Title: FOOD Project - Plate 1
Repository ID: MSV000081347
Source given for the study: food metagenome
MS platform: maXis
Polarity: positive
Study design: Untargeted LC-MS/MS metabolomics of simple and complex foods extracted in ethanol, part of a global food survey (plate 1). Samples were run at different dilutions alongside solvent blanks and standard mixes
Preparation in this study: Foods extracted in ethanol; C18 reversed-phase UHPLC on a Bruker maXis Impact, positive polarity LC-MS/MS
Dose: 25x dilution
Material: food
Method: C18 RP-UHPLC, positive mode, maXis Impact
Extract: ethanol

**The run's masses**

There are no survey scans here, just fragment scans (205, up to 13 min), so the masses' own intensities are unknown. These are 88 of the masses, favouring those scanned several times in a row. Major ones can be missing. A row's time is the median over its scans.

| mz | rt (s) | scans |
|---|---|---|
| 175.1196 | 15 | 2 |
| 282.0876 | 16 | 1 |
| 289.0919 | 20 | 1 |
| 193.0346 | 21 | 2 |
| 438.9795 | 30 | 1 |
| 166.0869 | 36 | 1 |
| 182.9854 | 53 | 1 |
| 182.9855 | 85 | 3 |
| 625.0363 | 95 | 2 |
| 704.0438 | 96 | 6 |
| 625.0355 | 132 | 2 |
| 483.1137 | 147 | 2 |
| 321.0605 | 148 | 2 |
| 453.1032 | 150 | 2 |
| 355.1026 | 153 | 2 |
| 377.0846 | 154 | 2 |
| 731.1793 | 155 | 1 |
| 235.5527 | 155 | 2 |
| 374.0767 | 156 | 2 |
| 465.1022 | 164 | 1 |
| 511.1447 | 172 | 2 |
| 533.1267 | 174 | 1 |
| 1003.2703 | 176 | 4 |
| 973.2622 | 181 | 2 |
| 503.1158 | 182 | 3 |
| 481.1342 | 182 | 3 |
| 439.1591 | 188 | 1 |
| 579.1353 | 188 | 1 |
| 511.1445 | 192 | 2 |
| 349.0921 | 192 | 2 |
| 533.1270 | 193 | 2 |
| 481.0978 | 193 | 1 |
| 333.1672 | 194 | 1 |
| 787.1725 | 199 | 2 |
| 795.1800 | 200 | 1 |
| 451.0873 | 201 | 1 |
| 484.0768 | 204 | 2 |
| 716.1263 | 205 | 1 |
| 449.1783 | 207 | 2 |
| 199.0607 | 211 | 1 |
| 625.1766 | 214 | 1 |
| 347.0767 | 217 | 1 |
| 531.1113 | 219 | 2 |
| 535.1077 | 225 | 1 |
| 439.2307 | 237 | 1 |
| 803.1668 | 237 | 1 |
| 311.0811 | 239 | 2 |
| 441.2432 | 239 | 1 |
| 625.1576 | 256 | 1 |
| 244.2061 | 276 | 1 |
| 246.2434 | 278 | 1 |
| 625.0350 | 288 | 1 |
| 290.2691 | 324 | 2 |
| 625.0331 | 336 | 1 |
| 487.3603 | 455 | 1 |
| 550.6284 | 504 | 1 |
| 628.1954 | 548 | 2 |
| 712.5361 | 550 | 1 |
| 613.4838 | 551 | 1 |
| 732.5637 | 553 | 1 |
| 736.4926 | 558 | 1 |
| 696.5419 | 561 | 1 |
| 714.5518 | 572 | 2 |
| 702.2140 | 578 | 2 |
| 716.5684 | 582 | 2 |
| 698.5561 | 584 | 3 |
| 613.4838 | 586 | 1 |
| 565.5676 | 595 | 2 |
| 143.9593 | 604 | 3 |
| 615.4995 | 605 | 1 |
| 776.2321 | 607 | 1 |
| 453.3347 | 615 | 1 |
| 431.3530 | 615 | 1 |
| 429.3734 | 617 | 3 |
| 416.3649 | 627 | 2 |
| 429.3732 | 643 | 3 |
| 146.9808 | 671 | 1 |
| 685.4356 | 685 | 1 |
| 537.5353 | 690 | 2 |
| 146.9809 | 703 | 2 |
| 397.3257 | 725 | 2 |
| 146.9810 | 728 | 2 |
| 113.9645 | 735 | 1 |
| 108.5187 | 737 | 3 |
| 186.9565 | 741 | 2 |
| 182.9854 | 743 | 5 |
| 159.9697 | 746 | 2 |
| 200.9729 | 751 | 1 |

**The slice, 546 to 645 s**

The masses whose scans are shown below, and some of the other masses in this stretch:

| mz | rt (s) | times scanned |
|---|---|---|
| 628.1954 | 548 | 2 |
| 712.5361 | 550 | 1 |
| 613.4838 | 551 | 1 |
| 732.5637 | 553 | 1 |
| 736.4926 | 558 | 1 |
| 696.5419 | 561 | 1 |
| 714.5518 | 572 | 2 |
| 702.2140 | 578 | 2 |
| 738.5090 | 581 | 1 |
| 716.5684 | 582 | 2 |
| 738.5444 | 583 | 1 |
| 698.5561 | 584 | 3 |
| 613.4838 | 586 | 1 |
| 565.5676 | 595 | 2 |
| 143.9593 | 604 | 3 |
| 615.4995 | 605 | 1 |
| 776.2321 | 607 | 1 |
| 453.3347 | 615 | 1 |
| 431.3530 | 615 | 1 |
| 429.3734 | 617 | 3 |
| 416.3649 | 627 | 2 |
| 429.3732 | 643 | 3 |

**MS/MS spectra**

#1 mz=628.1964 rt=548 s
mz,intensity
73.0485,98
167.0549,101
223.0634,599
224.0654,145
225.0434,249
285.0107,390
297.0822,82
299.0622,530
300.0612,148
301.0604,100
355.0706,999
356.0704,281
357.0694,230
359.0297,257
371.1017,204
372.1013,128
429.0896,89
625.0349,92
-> Likely siloxane background ion. Confidence 0.95.

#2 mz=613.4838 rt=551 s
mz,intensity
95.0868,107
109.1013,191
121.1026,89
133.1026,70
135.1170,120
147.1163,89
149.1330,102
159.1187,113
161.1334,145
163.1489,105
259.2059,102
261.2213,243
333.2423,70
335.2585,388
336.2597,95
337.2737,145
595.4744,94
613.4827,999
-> Likely formula C39H64O5 ([M+H]+, ion C39H65O5+). Confidence 0.93. Class: Glycerolipids.
Assigned peaks: 613.4827 = C39H65O5+ (precursor); 595.4744 = C39H63O4+ loss of H2O; 335.2585 = C21H35O3+; 259.2059 = C18H27O+; 163.1489 = C12H19+; 161.1334 = C12H17+; 159.1187 = C12H15+; 149.1330 = C11H17+; 135.1170 = C10H15+; 133.1026 = C10H13+; 121.1026 = C9H13+; 109.1013 = C8H13+; 95.0868 = C7H11+

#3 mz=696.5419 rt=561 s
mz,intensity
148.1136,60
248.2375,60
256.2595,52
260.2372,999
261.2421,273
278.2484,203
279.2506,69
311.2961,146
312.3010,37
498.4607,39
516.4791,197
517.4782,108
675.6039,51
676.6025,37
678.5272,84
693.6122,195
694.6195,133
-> Likely formula C40H73NO8 ([M+H]+, ion C40H74NO8+). Confidence 0.95. Class: Sphingolipids.
Assigned peaks: 517.4782 = C38H61+; 516.4791 = C34H62NO2+; 311.2961 = C20H39O2+; 278.2484 = C18H32NO+; 248.2375 = C17H30N+; 148.1136 = C10H14N+

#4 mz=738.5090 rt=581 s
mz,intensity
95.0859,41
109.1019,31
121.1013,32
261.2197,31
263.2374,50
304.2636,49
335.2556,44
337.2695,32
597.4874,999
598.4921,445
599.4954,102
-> Level 3: PE 36:5 | C41H72NO8P | [M+H]+.
Assigned peaks: 263.2374 = C18H31O+; 95.0859 = C7H11+

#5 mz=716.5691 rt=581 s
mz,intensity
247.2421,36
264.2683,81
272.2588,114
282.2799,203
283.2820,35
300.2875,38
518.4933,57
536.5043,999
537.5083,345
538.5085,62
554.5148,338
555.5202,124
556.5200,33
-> Likely formula C40H77NO9 ([M+H]+, ion C40H78NO9+). Confidence 0.99. Class: Sphingolipids.
Assigned peaks: 554.5148 = C34H68NO4+; 536.5043 = C34H66NO3+; 282.2799 = C18H36NO+; 272.2588 = C16H34NO2+

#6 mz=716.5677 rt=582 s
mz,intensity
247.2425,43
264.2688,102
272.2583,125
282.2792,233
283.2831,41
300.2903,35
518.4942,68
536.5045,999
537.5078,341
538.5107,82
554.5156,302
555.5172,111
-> Ion formula C40H78NO9+; adduct and structure open. Confidence 0.99. Class: Sphingolipids.
Assigned peaks: 554.5156 = C34H68NO4+; 536.5045 = C34H66NO3+; 518.4942 = C34H64NO2+; 264.2688 = C18H34N+; 247.2425 = C18H31+

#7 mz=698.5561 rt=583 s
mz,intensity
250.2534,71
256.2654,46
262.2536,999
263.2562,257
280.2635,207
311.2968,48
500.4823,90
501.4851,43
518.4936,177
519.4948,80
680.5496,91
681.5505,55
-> Likely formula C40H75NO8 ([M+H]+, ion C40H76NO8+). Confidence 0.99. Class: Sphingolipids.
Assigned peaks: 680.5496 = C40H74NO7+ loss of H2O; 311.2968 = C20H39O2+; 262.2536 = C18H32N+; 256.2654 = C16H34NO+; 250.2534 = C17H32N+

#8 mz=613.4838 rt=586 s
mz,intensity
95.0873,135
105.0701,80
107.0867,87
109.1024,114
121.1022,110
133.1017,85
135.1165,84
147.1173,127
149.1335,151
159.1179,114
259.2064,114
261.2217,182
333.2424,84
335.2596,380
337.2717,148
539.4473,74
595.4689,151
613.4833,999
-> Likely formula C39H64O5 ([M+H]+, ion C39H65O5+). Confidence 0.96. Class: Glycerolipids.
Assigned peaks: 613.4833 = C39H65O5+ (precursor); 539.4473 = C36H59O3+ loss of C3H6O2; 335.2596 = C21H35O3+; 261.2217 = C18H29O+; 259.2064 = C18H27O+; 159.1179 = C12H15+; 149.1335 = C11H17+; 147.1173 = C11H15+; 133.1017 = C10H13+; 121.1022 = C9H13+; 109.1024 = C8H13+; 107.0867 = C8H11+; 105.0701 = C8H9+

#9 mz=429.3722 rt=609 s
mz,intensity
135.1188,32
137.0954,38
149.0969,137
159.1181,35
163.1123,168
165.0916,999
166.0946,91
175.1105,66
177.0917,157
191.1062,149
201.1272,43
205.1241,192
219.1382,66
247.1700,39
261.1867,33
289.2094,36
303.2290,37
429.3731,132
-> Ion formula C29H49O2+; adduct and structure open. Confidence 0.98. Class: Prenol lipids.
Assigned peaks: 429.3731 = C29H49O2+ (precursor); 219.1382 = C14H19O2+; 205.1241 = C13H17O2+; 177.0917 = C11H13O2+; 165.0916 = C10H13O2+; 163.1123 = C11H15O+; 149.0969 = C10H13O+
Ranked candidates for C29H48O2 [M+H]+: 26% Cc1c(C)c2c(c(C)c1O)CCC(C)(C=CCC(C)CCCC(C)CCCC(C)C)O2; 74% other

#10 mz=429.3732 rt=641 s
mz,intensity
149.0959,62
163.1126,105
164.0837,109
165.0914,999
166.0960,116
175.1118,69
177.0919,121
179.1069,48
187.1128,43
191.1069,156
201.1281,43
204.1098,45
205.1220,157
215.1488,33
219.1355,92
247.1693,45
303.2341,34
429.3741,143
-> Ion formula C29H49O2+; adduct and structure open. Confidence 0.98. Class: Prenol lipids.
Assigned peaks: 429.3741 = C29H49O2+ (precursor); 201.1281 = C14H17O+; 191.1069 = C12H15O2+; 187.1128 = C13H15O+; 179.1069 = C11H15O2+; 177.0919 = C11H13O2+; 175.1118 = C12H15O+; 165.0914 = C10H13O2+; 164.0837 = C10H12O2+•; 163.1126 = C11H15O+; 149.0959 = C10H13O+
Ranked candidates for C29H48O2 [M+H]+: 26% Cc1c(C)c2c(c(C)c1O)CCC(C)(C=CCC(C)CCCC(C)CCCC(C)C)O2; 74% other

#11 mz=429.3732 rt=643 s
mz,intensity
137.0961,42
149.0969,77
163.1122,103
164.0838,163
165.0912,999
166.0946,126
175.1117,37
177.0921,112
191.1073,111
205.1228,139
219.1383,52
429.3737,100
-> Likely formula C29H48O2 ([M+H]+, ion C29H49O2+). Confidence 0.74. Class: Prenol lipids.
Assigned peaks: 429.3737 = C29H49O2+ (precursor); 219.1383 = C14H19O2+; 205.1228 = C13H17O2+; 191.1073 = C12H15O2+; 177.0921 = C11H13O2+; 165.0912 = C10H13O2+; 164.0838 = C10H12O2+•; 163.1122 = C11H15O+; 149.0969 = C10H13O+; 137.0961 = C9H13O+

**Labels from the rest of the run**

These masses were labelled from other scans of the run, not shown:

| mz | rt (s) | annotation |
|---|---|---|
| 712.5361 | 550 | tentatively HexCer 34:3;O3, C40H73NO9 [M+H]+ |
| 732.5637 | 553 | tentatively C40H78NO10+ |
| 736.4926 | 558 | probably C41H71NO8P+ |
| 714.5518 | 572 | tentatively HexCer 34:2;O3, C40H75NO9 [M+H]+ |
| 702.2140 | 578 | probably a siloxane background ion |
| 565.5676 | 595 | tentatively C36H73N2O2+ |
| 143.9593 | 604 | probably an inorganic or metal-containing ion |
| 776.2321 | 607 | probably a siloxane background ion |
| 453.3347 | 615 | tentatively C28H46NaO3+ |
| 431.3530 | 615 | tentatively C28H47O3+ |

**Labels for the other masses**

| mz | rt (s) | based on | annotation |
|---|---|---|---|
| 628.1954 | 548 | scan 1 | probably a siloxane background ion |
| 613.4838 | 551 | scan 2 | probably C39H64O5 [M+H]+ |
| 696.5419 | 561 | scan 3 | probably C40H73NO8 [M+H]+ |
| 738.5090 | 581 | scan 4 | PE 36:5, C41H72NO8P [M+H]+ |
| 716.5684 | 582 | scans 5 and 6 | probably C40H77NO9 [M+H]+ |
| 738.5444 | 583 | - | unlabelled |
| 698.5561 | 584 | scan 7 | probably C40H75NO8 [M+H]+ |
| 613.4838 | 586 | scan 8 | probably C39H64O5 [M+H]+ |
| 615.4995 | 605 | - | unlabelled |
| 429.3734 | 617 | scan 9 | C29H49O2+ |
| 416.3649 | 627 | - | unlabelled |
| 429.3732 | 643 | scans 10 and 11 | probably C29H48O2 [M+H]+ |